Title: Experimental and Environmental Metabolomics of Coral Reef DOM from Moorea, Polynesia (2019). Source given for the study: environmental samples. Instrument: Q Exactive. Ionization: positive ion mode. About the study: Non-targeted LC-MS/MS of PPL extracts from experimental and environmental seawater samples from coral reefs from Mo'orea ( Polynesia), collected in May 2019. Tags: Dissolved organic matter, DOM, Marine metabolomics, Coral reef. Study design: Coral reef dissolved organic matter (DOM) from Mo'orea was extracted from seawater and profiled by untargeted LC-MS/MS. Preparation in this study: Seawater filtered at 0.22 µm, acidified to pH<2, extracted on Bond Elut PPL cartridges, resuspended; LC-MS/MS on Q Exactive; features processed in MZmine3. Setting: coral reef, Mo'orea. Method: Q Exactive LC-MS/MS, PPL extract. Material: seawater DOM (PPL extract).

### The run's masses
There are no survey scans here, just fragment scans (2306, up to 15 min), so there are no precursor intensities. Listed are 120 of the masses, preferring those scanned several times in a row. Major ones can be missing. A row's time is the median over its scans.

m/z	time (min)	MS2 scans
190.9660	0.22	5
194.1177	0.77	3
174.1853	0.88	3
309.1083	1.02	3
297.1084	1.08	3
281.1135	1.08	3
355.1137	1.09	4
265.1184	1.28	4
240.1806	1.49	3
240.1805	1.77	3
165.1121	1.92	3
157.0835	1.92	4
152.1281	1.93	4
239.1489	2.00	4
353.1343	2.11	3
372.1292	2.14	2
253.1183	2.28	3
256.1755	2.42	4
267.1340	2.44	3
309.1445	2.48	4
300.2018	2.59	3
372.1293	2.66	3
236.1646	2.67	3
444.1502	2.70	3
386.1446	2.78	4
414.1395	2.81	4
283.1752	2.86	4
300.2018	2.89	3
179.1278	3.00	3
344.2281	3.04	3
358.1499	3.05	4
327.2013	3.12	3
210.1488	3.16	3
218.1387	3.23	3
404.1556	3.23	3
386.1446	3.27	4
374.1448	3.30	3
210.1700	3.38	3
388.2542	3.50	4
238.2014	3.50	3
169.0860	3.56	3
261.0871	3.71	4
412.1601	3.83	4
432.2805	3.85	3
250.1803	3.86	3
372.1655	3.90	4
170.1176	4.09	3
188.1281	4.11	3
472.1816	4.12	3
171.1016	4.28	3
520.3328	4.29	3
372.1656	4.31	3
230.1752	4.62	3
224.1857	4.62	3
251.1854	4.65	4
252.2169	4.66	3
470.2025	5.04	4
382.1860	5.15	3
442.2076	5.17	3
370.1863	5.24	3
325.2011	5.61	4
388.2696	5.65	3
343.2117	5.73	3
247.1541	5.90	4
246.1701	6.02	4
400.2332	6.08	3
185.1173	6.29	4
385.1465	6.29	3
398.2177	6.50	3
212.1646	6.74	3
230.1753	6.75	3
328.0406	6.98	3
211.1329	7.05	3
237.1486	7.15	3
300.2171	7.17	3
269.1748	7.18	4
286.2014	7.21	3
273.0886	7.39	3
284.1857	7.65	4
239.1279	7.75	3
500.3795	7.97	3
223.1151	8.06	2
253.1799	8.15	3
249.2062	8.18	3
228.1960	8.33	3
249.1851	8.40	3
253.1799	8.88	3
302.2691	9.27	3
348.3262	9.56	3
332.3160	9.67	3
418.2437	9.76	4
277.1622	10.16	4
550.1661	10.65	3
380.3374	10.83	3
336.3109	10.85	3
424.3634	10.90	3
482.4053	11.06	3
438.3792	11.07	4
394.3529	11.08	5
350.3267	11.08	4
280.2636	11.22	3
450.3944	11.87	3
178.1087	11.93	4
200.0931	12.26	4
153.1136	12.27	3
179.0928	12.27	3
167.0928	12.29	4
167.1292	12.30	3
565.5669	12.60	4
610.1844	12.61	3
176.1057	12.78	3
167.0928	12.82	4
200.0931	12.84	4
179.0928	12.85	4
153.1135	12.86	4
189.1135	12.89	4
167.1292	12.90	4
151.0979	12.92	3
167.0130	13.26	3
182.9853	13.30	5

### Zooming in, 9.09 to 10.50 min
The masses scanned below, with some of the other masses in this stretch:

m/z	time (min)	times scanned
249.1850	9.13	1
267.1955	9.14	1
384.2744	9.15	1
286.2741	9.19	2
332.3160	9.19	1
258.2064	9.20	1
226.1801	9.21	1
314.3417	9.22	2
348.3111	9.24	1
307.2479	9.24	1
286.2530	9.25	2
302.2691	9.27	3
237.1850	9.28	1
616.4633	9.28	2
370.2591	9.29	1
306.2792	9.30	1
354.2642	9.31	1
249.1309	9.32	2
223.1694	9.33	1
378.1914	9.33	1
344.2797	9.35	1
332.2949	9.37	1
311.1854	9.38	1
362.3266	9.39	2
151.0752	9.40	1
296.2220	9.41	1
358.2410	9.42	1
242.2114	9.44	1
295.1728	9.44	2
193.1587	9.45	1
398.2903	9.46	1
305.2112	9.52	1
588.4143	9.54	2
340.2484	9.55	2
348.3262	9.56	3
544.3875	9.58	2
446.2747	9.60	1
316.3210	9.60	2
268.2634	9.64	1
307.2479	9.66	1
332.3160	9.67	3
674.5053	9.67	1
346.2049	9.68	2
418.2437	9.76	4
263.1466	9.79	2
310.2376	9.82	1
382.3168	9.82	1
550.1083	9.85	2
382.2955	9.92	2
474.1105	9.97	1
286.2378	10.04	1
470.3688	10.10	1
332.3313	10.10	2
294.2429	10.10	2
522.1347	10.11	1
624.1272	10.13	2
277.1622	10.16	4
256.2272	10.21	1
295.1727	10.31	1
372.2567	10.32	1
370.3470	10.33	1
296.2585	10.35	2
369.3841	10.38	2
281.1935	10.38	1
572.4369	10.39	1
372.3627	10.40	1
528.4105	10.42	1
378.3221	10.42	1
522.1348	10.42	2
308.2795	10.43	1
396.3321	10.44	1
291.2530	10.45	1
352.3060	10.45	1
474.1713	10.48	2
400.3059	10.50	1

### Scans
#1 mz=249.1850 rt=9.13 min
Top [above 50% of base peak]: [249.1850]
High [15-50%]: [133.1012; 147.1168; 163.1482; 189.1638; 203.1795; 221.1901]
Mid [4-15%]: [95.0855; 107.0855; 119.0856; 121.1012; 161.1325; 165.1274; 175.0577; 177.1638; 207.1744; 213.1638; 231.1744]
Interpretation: Ion formula C16H25O2+; adduct and structure open. Estimated probability 1.00.
Assigned peaks:
  m/z 95.0855 C7H11+
  m/z 107.0855 C8H11+
  m/z 119.0856 C9H11+
  m/z 121.1012 C9H13+
  m/z 133.1012 C10H13+
  m/z 147.1168 C11H15+
  m/z 161.1325 C12H17+ (loss of C4H8O2)
  m/z 163.1482 C12H19+ (loss of C4H6O2)
  m/z 165.1274 C11H17O+ (loss of C5H8O)
  m/z 177.1638 C13H21+ (loss of C3H4O2)
  m/z 189.1638 C14H21+ (loss of C2H4O2)
  m/z 203.1795 C15H23+ (loss of CH2O2)
  m/z 207.1744 C14H23O+ (loss of C2H2O)
  m/z 213.1638 C16H21+ (loss of 2 H2O)
  m/z 221.1901 C15H25O+ (loss of CO)
  m/z 231.1744 C16H23O+ (loss of H2O)
  m/z 249.1850 C16H25O2+ (precursor)

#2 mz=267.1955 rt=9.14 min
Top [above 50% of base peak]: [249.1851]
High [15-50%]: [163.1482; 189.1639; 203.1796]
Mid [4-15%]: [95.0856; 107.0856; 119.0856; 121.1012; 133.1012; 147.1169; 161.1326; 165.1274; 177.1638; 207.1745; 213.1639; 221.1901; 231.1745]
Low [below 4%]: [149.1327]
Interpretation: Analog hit: 12,15-dihydroxy-7-methyl-8-oxabicyclo[11.3.0]hexadeca-2,10-dien-9-one | CC1CCCC=CC2CC(O)CC2C(O)C=CC(=O)O1 | [M+H-H2O]+ | delta +4.0313 | +H4. That gives C16H27O3+. Suggests four more hydrogens. The link is tentative.
Assigned peaks:
  m/z 95.0856 C7H11+
  m/z 107.0856 C8H11+
  m/z 119.0856 C9H11+
  m/z 121.1012 C9H13+
  m/z 133.1012 C10H13+
  m/z 147.1169 C11H15+
  m/z 149.1327 C11H17+
  m/z 161.1326 C12H17+
  m/z 163.1482 C12H19+
  m/z 177.1638 C13H21+ (loss of C3H6O3)
  m/z 189.1639 C14H21+ (loss of C2H6O3)
  m/z 203.1796 C15H23+ (loss of CH2O2 + H2O)
  m/z 207.1745 C14H23O+ (loss of C2H4O2)
  m/z 213.1639 C16H21+ (loss of 3 H2O)
  m/z 221.1901 C15H25O+ (loss of CH2O2)
  m/z 231.1745 C16H23O+ (loss of 2 H2O)
  m/z 249.1851 C16H25O2+ (loss of H2O)

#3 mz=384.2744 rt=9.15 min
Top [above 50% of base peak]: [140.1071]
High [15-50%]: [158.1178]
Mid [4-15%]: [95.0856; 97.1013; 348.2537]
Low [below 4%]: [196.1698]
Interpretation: C21H38NO5+; most likely C21H37NO5 as [M+H]+. No structure assigned. Estimated probability 0.98.
Assigned peaks:
  m/z 95.0856 C7H11+
  m/z 97.1013 C7H13+
  m/z 140.1071 C8H14NO+
  m/z 158.1178 C8H16NO2+
  m/z 348.2537 C21H34NO3+ (loss of 2 H2O)
Possible structures for C21H37NO5 [M+H]+ (probability):
  O=C(O)CCCCCCCCCCCC(=O)NCC1CCC(C(=O)O)CC1 (in silico) (0.12)
  none of these (0.88)

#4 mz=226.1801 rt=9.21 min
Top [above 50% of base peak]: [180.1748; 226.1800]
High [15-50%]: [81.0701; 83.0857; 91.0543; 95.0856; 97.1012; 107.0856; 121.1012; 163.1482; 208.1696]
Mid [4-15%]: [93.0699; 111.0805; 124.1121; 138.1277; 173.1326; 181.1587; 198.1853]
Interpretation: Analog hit: Brassylic acid | O=C(O)CCCCCCCCCCCC(=O)O | [M+H-H2O]+ | delta -0.9840 | +HN -O. Ion formula C13H24NO2+. Suggests O replaced by NH (such as acid to amide). Treat the relationship as a lead only.
Assigned peaks:
  m/z 81.0701 C6H9+
  m/z 83.0857 C6H11+
  m/z 91.0543 C7H7+
  m/z 93.0699 C7H9+
  m/z 95.0856 C7H11+
  m/z 97.1012 C7H13+
  m/z 107.0856 C8H11+
  m/z 111.0805 C7H11O+
  m/z 121.1012 C9H13+
  m/z 124.1121 C8H14N+
  m/z 138.1277 C9H16N+ (loss of C4H8O2)
  m/z 163.1482 C12H19+ (loss of CH5NO2)
  m/z 173.1326 C13H17+ (loss of 2 H2O + NH3)
  m/z 180.1748 C12H22N+ (loss of CH2O2)
  m/z 181.1587 C12H21O+ (loss of CH3NO)
  m/z 208.1696 C13H22NO+ (loss of H2O)
  m/z 226.1800 C13H24NO2+ (precursor)

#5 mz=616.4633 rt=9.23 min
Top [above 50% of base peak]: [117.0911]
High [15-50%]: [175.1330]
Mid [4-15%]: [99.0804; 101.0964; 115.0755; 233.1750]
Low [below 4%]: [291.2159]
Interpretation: [M+NH4]+ of C30H62O11: PPG (10), CC(O)COC(C)COC(C)COC(C)COC(C)COC(C)COC(C)COC(C)COC(C)COC(C)CO, or an isomer much like it. Estimated probability 0.95. Likely class: Organooxygen compounds.
Assigned peaks:
  m/z 99.0804 C6H11O+
  m/z 101.0964 C6H13O+
  m/z 115.0755 C6H11O2+
  m/z 117.0911 C6H13O2+
  m/z 175.1330 C9H19O3+
  m/z 233.1750 C12H25O4+
Possible structures for C30H62O11 [M+NH4]+ (probability):
  PPG (10), CC(O)COC(C)COC(C)COC(C)COC(C)COC(C)COC(C)COC(C)COC(C)COC(C)CO (0.48)
  CC(O)COC(C)COC(C)COC(C)COC(C)COCC(C)OCC(C)OCC(C)OCC(C)OCC(C)O (0.10)
  none of these (0.42)

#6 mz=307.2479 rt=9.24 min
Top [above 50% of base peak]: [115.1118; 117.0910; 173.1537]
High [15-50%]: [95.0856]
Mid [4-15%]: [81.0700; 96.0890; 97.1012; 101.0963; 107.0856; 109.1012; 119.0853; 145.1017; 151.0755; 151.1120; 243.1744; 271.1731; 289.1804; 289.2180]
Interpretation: C16H35O5+; most likely C16H34O5 as [M+H]+. No structure assigned. Estimated probability 0.98. Likely class: Organooxygen compounds.
Assigned peaks:
  m/z 81.0700 C6H9+
  m/z 95.0856 C7H11+
  m/z 97.1012 C7H13+
  m/z 101.0963 C6H13O+
  m/z 107.0856 C8H11+
  m/z 109.1012 C8H13+
  m/z 115.1118 C7H15O+
  m/z 117.0910 C6H13O2+
  m/z 119.0853 C9H11+
  m/z 145.1017 C11H13+
  m/z 151.1120 C10H15O+
  m/z 173.1537 C10H21O2+

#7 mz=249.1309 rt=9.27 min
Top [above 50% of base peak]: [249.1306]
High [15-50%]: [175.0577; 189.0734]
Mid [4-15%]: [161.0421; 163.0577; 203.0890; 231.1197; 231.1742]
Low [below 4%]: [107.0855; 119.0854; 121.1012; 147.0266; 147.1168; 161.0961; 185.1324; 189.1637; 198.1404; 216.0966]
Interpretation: Ion formula C15H21OS+; adduct and structure open. Estimated probability 0.91.
Assigned peaks:
  m/z 107.0855 C8H11+
  m/z 119.0854 C9H11+
  m/z 121.1012 C9H13+
  m/z 147.0266 C9H7S+
  m/z 147.1168 C11H15+
  m/z 161.0421 C10H9S+ (loss of C5H12O)
  m/z 161.0961 C11H13O+ (loss of C4H8S)
  m/z 163.0577 C10H11S+ (loss of C5H10O)
  m/z 175.0577 C11H11S+ (loss of C4H10O)
  m/z 185.1324 C14H17+ (loss of CH4OS)
  m/z 189.0734 C12H13S+ (loss of C3H8O)
  m/z 189.1637 C14H21+ (loss of COS)
  m/z 203.0890 C13H15S+ (loss of C2H6O)
  m/z 231.1197 C15H19S+ (loss of H2O)
  m/z 249.1306 C15H21OS+ (precursor)

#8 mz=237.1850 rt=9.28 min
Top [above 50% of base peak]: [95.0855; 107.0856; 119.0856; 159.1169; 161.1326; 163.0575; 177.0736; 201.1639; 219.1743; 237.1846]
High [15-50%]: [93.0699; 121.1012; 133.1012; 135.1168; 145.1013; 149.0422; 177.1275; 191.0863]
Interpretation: Ion formula C15H25O2+; adduct and structure open. Estimated probability 1.00.
Assigned peaks:
  m/z 93.0699 C7H9+
  m/z 95.0855 C7H11+
  m/z 107.0856 C8H11+
  m/z 119.0856 C9H11+
  m/z 121.1012 C9H13+
  m/z 133.1012 C10H13+
  m/z 135.1168 C10H15+
  m/z 159.1169 C12H15+
  m/z 161.1326 C12H17+ (loss of C3H8O2)
  m/z 177.1275 C12H17O+ (loss of C3H8O)
  m/z 201.1639 C15H21+ (loss of 2 H2O)
  m/z 219.1743 C15H23O+ (loss of H2O)
  m/z 237.1846 C15H25O2+ (precursor)

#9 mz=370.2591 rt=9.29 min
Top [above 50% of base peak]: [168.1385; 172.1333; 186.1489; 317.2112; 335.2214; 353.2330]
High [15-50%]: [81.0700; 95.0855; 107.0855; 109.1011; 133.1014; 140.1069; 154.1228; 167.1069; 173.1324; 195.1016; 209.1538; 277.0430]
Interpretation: Ion formula C20H36NO5+; adduct and structure open. Estimated probability 0.99.
Assigned peaks:
  m/z 81.0700 C6H9+
  m/z 95.0855 C7H11+
  m/z 107.0855 C8H11+
  m/z 109.1011 C8H13+
  m/z 133.1014 C10H13+
  m/z 154.1228 C9H16NO+
  m/z 167.1069 C10H15O2+
  m/z 168.1385 C10H18NO+
  m/z 172.1333 C9H18NO2+
  m/z 173.1324 C13H17+
  m/z 186.1489 C10H20NO2+
  m/z 195.1016 C11H15O3+
  m/z 209.1538 C13H21O2+
  m/z 317.2112 C20H29O3+ (loss of 2 H2O + NH3)
  m/z 335.2214 C20H31O4+ (loss of H2O + NH3)
  m/z 353.2330 C20H33O5+ (loss of NH3)

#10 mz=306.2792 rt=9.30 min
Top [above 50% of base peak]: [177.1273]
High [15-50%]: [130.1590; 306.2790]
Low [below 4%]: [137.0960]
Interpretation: C20H36NO+; most likely C20H35NO as [M+H]+. No structure assigned. Estimated probability 0.78. Likely class: Benzene and substituted derivatives.
Assigned peaks:
  m/z 130.1590 C8H20N+
  m/z 177.1273 C12H17O+
  m/z 306.2790 C20H36NO+ (precursor)
Possible structures for C20H35NO [M+H]+ (probability):
  2-tert-butyl-6-[(dibutylamino)methyl]-4-methylphenol, CCCCN(CCCC)Cc1cc(C)cc(C(C)(C)C)c1O (0.34)
  2-tert-butyl-4-[(dibutylamino)methyl]-6-methylphenol, CCCCN(CCCC)Cc1cc(C)c(O)c(C(C)(C)C)c1 (0.04)
  none of these (0.62)

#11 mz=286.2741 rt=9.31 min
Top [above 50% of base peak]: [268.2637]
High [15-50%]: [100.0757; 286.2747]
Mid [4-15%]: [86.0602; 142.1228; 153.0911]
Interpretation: C17H36NO2+; most likely C17H35NO2 as [M+H]+. No structure assigned. Estimated probability 0.87.
Assigned peaks:
  m/z 86.0602 C4H8NO+
  m/z 100.0757 C5H10NO+
  m/z 142.1228 C8H16NO+
  m/z 268.2637 C17H34NO+ (loss of H2O)
  m/z 286.2747 C17H36NO2+ (precursor)

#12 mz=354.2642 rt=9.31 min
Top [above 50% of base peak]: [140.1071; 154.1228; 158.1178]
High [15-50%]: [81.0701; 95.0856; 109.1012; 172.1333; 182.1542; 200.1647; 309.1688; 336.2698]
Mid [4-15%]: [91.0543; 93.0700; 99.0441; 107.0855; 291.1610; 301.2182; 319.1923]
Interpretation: Ion formula C20H36NO4+; adduct and structure open. Estimated probability 1.00.
Assigned peaks:
  m/z 81.0701 C6H9+
  m/z 91.0543 C7H7+
  m/z 93.0700 C7H9+
  m/z 95.0856 C7H11+
  m/z 99.0441 C5H7O2+
  m/z 107.0855 C8H11+
  m/z 109.1012 C8H13+
  m/z 154.1228 C9H16NO+
  m/z 158.1178 C8H16NO2+
  m/z 172.1333 C9H18NO2+
  m/z 182.1542 C11H20NO+
  m/z 200.1647 C11H22NO2+

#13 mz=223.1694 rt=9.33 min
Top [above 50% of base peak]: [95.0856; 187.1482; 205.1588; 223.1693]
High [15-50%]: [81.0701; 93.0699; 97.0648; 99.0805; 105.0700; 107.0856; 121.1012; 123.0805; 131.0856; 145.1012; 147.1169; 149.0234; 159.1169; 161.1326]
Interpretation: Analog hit: 5-hydroxyculmorin | CC1(C)C(O)CCC2(C)C3C(O)CC2(C)C(O)C31 | [M+H-H2O]+ | delta -14.0157 | -CH2. Ion formula C14H23O2+. The scaffold is a hypothesis.
Assigned peaks:
  m/z 81.0701 C6H9+
  m/z 93.0699 C7H9+
  m/z 95.0856 C7H11+
  m/z 97.0648 C6H9O+
  m/z 99.0805 C6H11O+
  m/z 105.0700 C8H9+
  m/z 107.0856 C8H11+
  m/z 121.1012 C9H13+
  m/z 123.0805 C8H11O+
  m/z 145.1012 C11H13+
  m/z 147.1169 C11H15+ (loss of C3H8O2)
  m/z 159.1169 C12H15+
  m/z 161.1326 C12H17+ (loss of C2H6O2)
  m/z 187.1482 C14H19+ (loss of 2 H2O)
  m/z 205.1588 C14H21O+ (loss of H2O)
  m/z 223.1693 C14H23O2+ (precursor)

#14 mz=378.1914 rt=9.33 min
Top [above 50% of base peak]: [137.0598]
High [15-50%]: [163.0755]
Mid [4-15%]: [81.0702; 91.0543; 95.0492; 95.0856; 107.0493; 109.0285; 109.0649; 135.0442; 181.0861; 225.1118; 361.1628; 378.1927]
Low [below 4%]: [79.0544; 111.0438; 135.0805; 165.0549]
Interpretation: Ion formula C20H28NO6+; adduct and structure open. Estimated probability 1.00. Likely class: Organooxygen compounds.
Assigned peaks:
  m/z 81.0702 C6H9+
  m/z 91.0543 C7H7+
  m/z 95.0492 C6H7O+
  m/z 95.0856 C7H11+
  m/z 107.0493 C7H7O+
  m/z 109.0285 C6H5O2+
  m/z 109.0649 C7H9O+
  m/z 135.0442 C8H7O2+
  m/z 137.0598 C8H9O2+
  m/z 163.0755 C10H11O2+
  m/z 181.0861 C10H13O3+
  m/z 225.1118 C12H17O4+
  m/z 378.1927 C20H28NO6+ (precursor)

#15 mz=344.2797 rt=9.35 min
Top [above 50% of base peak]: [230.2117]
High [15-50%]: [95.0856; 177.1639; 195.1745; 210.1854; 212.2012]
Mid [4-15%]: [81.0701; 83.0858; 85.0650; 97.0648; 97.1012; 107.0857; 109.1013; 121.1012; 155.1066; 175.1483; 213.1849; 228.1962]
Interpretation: Ion formula C19H38NO4+; adduct and structure open. Estimated probability 0.96.
Assigned peaks:
  m/z 81.0701 C6H9+
  m/z 83.0858 C6H11+
  m/z 85.0650 C5H9O+
  m/z 95.0856 C7H11+
  m/z 97.0648 C6H9O+
  m/z 97.1012 C7H13+
  m/z 107.0857 C8H11+
  m/z 109.1013 C8H13+
  m/z 121.1012 C9H13+
  m/z 155.1066 C9H15O2+
  m/z 175.1483 C13H19+
  m/z 177.1639 C13H21+
  m/z 195.1745 C13H23O+
  m/z 210.1854 C13H24NO+
  m/z 212.2012 C13H26NO+
  m/z 213.1849 C13H25O2+
  m/z 228.1962 C13H26NO2+
  m/z 230.2117 C13H28NO2+

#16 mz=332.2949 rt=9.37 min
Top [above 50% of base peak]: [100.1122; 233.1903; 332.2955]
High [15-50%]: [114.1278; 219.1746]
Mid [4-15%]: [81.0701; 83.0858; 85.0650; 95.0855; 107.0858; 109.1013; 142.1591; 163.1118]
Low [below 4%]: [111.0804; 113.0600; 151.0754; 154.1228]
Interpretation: C22H38NO+; most likely C22H37NO as [M+H]+. No structure assigned. Estimated probability 0.87.
Assigned peaks:
  m/z 81.0701 C6H9+
  m/z 83.0858 C6H11+
  m/z 85.0650 C5H9O+
  m/z 95.0855 C7H11+
  m/z 100.1122 C6H14N+
  m/z 107.0858 C8H11+
  m/z 109.1013 C8H13+
  m/z 114.1278 C7H16N+
  m/z 142.1591 C9H20N+
  m/z 163.1118 C11H15O+
  m/z 219.1746 C15H23O+
  m/z 233.1903 C16H25O+ (loss of C6H13N)
  m/z 332.2955 C22H38NO+ (precursor)

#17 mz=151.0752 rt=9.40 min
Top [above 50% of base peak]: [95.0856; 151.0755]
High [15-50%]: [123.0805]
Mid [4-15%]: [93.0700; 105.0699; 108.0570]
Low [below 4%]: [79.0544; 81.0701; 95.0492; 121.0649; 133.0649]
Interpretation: Ion formula C9H11O2+; adduct and structure open. May be an in-source fragment. Estimated probability 1.00.
Assigned peaks:
  m/z 79.0544 C6H7+ (loss of C3H4O2)
  m/z 93.0700 C7H9+ (loss of C2H2O2)
  m/z 95.0492 C6H7O+ (loss of C3H4O)
  m/z 95.0856 C7H11+ (loss of C2O2)
  m/z 105.0699 C8H9+ (loss of CH2O2)
  m/z 121.0649 C8H9O+ (loss of CH2O)
  m/z 123.0805 C8H11O+ (loss of CO)
  m/z 151.0755 C9H11O2+ (precursor)

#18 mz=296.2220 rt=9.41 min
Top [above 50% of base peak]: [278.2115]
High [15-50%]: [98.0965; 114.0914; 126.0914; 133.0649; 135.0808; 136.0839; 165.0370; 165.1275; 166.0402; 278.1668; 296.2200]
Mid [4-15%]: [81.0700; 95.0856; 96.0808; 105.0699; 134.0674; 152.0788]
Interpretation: Ion formula C17H30NO3+; adduct and structure open. Estimated probability 0.99.
Assigned peaks:
  m/z 81.0700 C6H9+
  m/z 95.0856 C7H11+
  m/z 96.0808 C6H10N+
  m/z 98.0965 C6H12N+
  m/z 105.0699 C8H9+
  m/z 114.0914 C6H12NO+
  m/z 126.0914 C7H12NO+
  m/z 133.0649 C9H9O+
  m/z 135.0808 C9H11O+
  m/z 165.1275 C11H17O+
  m/z 278.2115 C17H28NO2+ (loss of H2O)
  m/z 296.2200 C17H30NO3+ (precursor)

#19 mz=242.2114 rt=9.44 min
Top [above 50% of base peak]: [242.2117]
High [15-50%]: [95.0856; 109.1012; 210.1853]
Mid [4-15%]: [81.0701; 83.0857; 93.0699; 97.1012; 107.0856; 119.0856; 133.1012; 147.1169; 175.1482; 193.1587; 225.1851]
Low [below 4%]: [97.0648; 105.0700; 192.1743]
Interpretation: Ion formula C14H28NO2+; adduct and structure open. Estimated probability 1.00.
Assigned peaks:
  m/z 81.0701 C6H9+
  m/z 83.0857 C6H11+
  m/z 93.0699 C7H9+
  m/z 95.0856 C7H11+
  m/z 97.0648 C6H9O+
  m/z 97.1012 C7H13+
  m/z 105.0700 C8H9+
  m/z 107.0856 C8H11+
  m/z 109.1012 C8H13+
  m/z 119.0856 C9H11+
  m/z 133.1012 C10H13+
  m/z 147.1169 C11H15+
  m/z 175.1482 C13H19+
  m/z 192.1743 C13H22N+
  m/z 193.1587 C13H21O+
  m/z 210.1853 C13H24NO+ (loss of CH4O)
  m/z 225.1851 C14H25O2+ (loss of NH3)
  m/z 242.2117 C14H28NO2+ (precursor)

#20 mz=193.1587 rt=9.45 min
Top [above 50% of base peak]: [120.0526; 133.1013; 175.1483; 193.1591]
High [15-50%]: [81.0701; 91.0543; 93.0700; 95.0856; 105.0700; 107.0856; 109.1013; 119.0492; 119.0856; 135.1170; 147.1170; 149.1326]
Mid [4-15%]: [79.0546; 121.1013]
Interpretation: Ion formula C13H21O+; adduct and structure open. May be an in-source fragment. Estimated probability 1.00.
Assigned peaks:
  m/z 79.0546 C6H7+
  m/z 81.0701 C6H9+
  m/z 91.0543 C7H7+
  m/z 93.0700 C7H9+
  m/z 95.0856 C7H11+ (loss of C6H10O)
  m/z 105.0700 C8H9+ (loss of C5H12O)
  m/z 107.0856 C8H11+ (loss of C5H10O)
  m/z 109.1013 C8H13+ (loss of C5H8O)
  m/z 119.0856 C9H11+ (loss of C4H10O)
  m/z 121.1013 C9H13+ (loss of C4H8O)
  m/z 133.1013 C10H13+ (loss of C3H8O)
  m/z 135.1170 C10H15+ (loss of C3H6O)
  m/z 147.1170 C11H15+ (loss of C2H6O)
  m/z 149.1326 C11H17+ (loss of C2H4O)
  m/z 175.1483 C13H19+ (loss of H2O)
  m/z 193.1591 C13H21O+ (precursor)

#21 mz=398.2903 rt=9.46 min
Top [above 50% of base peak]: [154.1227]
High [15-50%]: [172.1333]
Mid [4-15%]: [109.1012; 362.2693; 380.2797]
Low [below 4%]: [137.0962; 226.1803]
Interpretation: C22H40NO5+; most likely C22H39NO5 as [M+H]+. No structure assigned. Estimated probability 0.99. Likely class: Fatty Acyls.
Assigned peaks:
  m/z 109.1012 C8H13+
  m/z 154.1227 C9H16NO+
  m/z 172.1333 C9H18NO2+
  m/z 362.2693 C22H36NO3+ (loss of 2 H2O)
  m/z 380.2797 C22H38NO4+ (loss of H2O)
Possible structures for C22H39NO5 [M+H]+ (probability):
  O=C(O)CCCCCCCCCCCC(=O)NCC1(CC(=O)O)CCCCC1 (in silico) (0.10)
  none of these (0.90)

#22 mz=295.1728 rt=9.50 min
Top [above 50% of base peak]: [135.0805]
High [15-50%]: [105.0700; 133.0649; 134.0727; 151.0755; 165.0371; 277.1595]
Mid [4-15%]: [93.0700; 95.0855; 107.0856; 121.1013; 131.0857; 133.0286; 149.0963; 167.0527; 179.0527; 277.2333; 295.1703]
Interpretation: Ion formula C17H27O2S+; adduct and structure open. Estimated probability 0.91.
Assigned peaks:
  m/z 93.0700 C7H9+
  m/z 95.0855 C7H11+
  m/z 105.0700 C8H9+
  m/z 107.0856 C8H11+
  m/z 121.1013 C9H13+
  m/z 131.0857 C10H11+
  m/z 133.0286 C8H5O2+
  m/z 133.0649 C9H9O+
  m/z 134.0727 C9H10O+•
  m/z 135.0805 C9H11O+
  m/z 149.0963 C10H13O+
  m/z 151.0755 C9H11O2+
  m/z 165.0371 C9H9OS+
  m/z 167.0527 C9H11OS+
  m/z 179.0527 C10H11OS+
  m/z 295.1703 C17H27O2S+ (precursor)

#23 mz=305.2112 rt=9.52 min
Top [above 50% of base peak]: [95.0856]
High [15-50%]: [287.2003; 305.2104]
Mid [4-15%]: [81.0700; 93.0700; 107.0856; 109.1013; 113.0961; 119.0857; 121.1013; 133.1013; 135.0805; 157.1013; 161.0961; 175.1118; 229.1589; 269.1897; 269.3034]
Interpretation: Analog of Isopetasol (CC(C)=C1CC2(C)C(=CC1=O)CCC(O)C2C); mass difference +70.0419, +C4H6O. Ion C19H29O3+, neutral C19H28O3. The scaffold is a hypothesis.
Assigned peaks:
  m/z 81.0700 C6H9+
  m/z 93.0700 C7H9+
  m/z 95.0856 C7H11+
  m/z 107.0856 C8H11+
  m/z 109.1013 C8H13+
  m/z 113.0961 C7H13O+
  m/z 119.0857 C9H11+
  m/z 121.1013 C9H13+
  m/z 133.1013 C10H13+
  m/z 135.0805 C9H11O+
  m/z 157.1013 C12H13+
  m/z 161.0961 C11H13O+
  m/z 175.1118 C12H15O+
  m/z 229.1589 C16H21O+ (loss of C3H8O2)
  m/z 269.1897 C19H25O+ (loss of 2 H2O)
  m/z 287.2003 C19H27O2+ (loss of H2O)
  m/z 305.2104 C19H29O3+ (precursor)

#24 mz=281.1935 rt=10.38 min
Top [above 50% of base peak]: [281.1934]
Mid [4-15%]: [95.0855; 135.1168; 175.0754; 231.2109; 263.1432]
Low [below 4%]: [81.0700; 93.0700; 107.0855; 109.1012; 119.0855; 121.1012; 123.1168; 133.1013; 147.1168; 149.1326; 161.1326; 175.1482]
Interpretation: Fragments with one fitting formula: 161.1326 C12H17+, 149.1326 C11H17+, 147.1168 C11H15+, 135.1168 C10H15+, 133.1013 C10H13+, 123.1168 C9H15+, 121.1012 C9H13+, 119.0855 C9H11+, 109.1012 C8H13+, 107.0855 C8H11+, 95.0855 C7H11+, 93.0700 C7H9+, 81.0700 C6H9+. Formula: undetermined. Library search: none.

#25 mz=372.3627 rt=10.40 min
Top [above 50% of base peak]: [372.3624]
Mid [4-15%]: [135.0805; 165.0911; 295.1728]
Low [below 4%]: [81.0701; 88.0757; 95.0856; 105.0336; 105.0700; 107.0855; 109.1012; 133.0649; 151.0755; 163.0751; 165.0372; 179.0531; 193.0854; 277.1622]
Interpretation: Fragments with one fitting formula: 165.0911 C10H13O2+, 151.0755 C9H11O2+, 135.0805 C9H11O+, 109.1012 C8H13+, 107.0855 C8H11+, 105.0700 C8H9+, 95.0856 C7H11+, 88.0757 C4H10NO+, 81.0701 C6H9+. Formula: undetermined. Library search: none.

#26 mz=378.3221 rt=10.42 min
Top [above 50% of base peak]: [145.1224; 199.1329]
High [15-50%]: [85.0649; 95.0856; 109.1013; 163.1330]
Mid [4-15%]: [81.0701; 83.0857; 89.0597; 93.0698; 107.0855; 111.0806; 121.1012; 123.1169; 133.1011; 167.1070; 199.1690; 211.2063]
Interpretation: Tentative formulas, best first: C20H44NO5+, score 0.65. If C20H44NO5+: peaks explained: 199.1690 C12H23O2+, 199.1329 C11H19O3+, 167.1070 C10H15O2+, 163.1330 C8H19O3+, 145.1224 C8H17O2+, 133.1011 C10H13+, 123.1169 C9H15+, 121.1012 C9H13+, 111.0806 C7H11O+, 109.1013 C8H13+, 107.0855 C8H11+, 95.0856 C7H11+, 93.0698 C7H9+, 85.0649 C5H9O+, 83.0857 C6H11+, 81.0701 C6H9+. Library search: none.

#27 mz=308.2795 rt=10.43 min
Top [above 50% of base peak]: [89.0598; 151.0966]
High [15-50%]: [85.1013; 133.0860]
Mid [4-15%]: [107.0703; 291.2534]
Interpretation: Tentatively 2-[2-(2-decoxyethoxy)ethoxy]ethanol, CCCCCCCCCCOCCOCCOCCO or a related isomer (C16H34O4, [M+NH4]+). Estimated probability 0.56. Likely class: Organooxygen compounds.
Assigned peaks:
  m/z 85.1013 C6H13+
  m/z 107.0703 C4H11O3+
  m/z 151.0966 C6H15O4+
  m/z 291.2534 C16H35O4+ (loss of NH3)

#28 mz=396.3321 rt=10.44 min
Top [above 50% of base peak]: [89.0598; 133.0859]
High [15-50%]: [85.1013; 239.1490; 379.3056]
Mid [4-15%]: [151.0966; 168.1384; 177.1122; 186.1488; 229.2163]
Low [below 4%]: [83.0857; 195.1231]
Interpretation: Tentatively 2-[2-[2-[2-(2-decoxyethoxy)ethoxy]ethoxy]ethoxy]ethanol, CCCCCCCCCCOCCOCCOCCOCCOCCO or a related isomer (C20H42O6, [M+NH4]+). Estimated probability 0.51. Likely class: Organooxygen compounds.
Assigned peaks:
  m/z 85.1013 C6H13+
  m/z 89.0598 C4H9O2+
  m/z 133.0859 C6H13O3+
  m/z 151.0966 C6H15O4+
  m/z 168.1384 C10H18NO+
  m/z 177.1122 C8H17O4+
  m/z 186.1488 C10H20NO2+
  m/z 239.1490 C10H23O6+
  m/z 379.3056 C20H43O6+ (loss of NH3)

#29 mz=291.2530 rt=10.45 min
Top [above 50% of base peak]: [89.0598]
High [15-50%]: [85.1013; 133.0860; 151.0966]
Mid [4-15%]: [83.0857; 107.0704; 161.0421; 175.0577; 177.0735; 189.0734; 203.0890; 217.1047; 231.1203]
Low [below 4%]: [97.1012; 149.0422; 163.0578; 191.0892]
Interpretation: Appears at about the same time as scan 27, and the two masses fit one molecule, C16H34O4, as [M+NH4]+ there and [M+H]+ here. Tentatively 2-[2-(2-decoxyethoxy)ethoxy]ethanol, CCCCCCCCCCOCCOCCOCCO or a related isomer (C16H34O4, [M+H]+). Estimated probability 0.55. Likely class: Organooxygen compounds.
Assigned peaks:
  m/z 83.0857 C6H11+
  m/z 85.1013 C6H13+
  m/z 107.0704 C4H11O3+
  m/z 151.0966 C6H15O4+

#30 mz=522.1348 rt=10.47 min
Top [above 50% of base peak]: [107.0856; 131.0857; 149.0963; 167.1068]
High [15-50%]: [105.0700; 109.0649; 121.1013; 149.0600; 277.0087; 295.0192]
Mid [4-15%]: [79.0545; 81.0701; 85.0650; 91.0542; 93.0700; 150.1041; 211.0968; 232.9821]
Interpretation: Fragments with one fitting formula: 167.1068 C10H15O2+, 149.0963 C10H13O+, 131.0857 C10H11+, 121.1013 C9H13+, 109.0649 C7H9O+, 107.0856 C8H11+, 105.0700 C8H9+, 93.0700 C7H9+, 91.0542 C7H7+, 85.0650 C5H9O+, 81.0701 C6H9+, 79.0545 C6H7+. Tentative formulas, best first: C18H30NNaO13P+, score 0.24. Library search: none.

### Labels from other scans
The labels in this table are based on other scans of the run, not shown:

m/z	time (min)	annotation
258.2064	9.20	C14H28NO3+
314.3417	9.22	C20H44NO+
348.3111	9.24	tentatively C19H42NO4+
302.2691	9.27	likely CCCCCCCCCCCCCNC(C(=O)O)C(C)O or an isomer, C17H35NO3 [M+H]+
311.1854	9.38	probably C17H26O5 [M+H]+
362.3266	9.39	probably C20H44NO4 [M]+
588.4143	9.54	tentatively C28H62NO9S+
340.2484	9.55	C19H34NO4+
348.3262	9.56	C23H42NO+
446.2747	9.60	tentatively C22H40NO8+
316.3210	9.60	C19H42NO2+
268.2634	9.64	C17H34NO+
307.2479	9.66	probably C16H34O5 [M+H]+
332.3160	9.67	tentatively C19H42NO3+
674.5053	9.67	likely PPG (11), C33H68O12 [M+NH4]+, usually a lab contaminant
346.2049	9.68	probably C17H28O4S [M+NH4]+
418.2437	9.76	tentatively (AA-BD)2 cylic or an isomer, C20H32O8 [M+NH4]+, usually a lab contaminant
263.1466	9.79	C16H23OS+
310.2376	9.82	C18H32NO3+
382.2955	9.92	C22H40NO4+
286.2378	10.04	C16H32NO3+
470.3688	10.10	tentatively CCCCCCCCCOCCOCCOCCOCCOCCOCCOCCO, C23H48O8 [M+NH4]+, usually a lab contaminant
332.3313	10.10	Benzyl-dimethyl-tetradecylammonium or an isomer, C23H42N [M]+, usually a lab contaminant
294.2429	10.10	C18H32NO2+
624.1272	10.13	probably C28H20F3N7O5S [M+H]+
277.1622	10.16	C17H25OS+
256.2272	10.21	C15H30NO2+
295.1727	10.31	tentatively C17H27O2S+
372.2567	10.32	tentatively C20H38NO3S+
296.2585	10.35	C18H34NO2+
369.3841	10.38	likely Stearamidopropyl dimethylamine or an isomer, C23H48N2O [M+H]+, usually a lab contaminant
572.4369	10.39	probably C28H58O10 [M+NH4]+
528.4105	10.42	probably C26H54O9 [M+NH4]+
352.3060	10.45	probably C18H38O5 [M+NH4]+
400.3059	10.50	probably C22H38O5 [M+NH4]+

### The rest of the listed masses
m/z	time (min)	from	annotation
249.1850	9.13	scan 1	C16H25O2+
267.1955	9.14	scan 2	C16H27O3+
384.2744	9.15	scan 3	probably C21H37NO5 [M+H]+
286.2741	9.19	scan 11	probably C17H35NO2 [M+H]+
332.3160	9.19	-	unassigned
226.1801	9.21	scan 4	C13H24NO2+
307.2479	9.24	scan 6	probably C16H34O5 [M+H]+
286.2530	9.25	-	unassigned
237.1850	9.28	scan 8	C15H25O2+
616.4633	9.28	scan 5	PPG (10) or an isomer, C30H62O11 [M+NH4]+, usually a lab contaminant
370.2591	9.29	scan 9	C20H36NO5+
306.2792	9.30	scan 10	probably C20H35NO [M+H]+
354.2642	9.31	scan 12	C20H36NO4+
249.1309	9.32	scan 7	C15H21OS+
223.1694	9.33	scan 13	C14H23O2+
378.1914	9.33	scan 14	C20H28NO6+
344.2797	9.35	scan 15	C19H38NO4+
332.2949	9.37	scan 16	probably C22H37NO [M+H]+
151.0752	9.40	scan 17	C9H11O2+
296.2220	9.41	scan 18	C17H30NO3+
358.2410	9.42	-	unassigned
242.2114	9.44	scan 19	C14H28NO2+
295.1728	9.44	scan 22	C17H27O2S+
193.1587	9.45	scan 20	C13H21O+
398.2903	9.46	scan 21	probably C22H39NO5 [M+H]+
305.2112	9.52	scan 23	C19H29O3+
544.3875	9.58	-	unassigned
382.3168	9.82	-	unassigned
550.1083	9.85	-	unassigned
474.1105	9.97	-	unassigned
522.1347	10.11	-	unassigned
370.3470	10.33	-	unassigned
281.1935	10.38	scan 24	unassigned
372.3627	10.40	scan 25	unassigned
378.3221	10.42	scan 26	unassigned
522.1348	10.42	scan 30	unassigned
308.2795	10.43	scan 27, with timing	probably [M+NH4]+ of the molecule that gives 291.2530 (tentatively 2-[2-(2-decoxyethoxy)ethoxy]ethanol or an isomer), usually a lab contaminant
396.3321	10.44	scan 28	tentatively 2-[2-[2-[2-(2-decoxyethoxy)ethoxy]ethoxy]ethoxy]ethanol or an isomer, C20H42O6 [M+NH4]+, usually a lab contaminant
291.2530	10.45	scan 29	tentatively 2-[2-(2-decoxyethoxy)ethoxy]ethanol or an isomer, C16H34O4 [M+H]+, usually a lab contaminant
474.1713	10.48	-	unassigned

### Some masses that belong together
- At 10.45 min, 2 masses probably come from one molecule, tentatively 2-[2-(2-decoxyethoxy)ethoxy]ethanol or an isomer (C16H34O4), usually a lab contaminant: 291.2530 [M+H]+ and 308.2795 [M+NH4]+.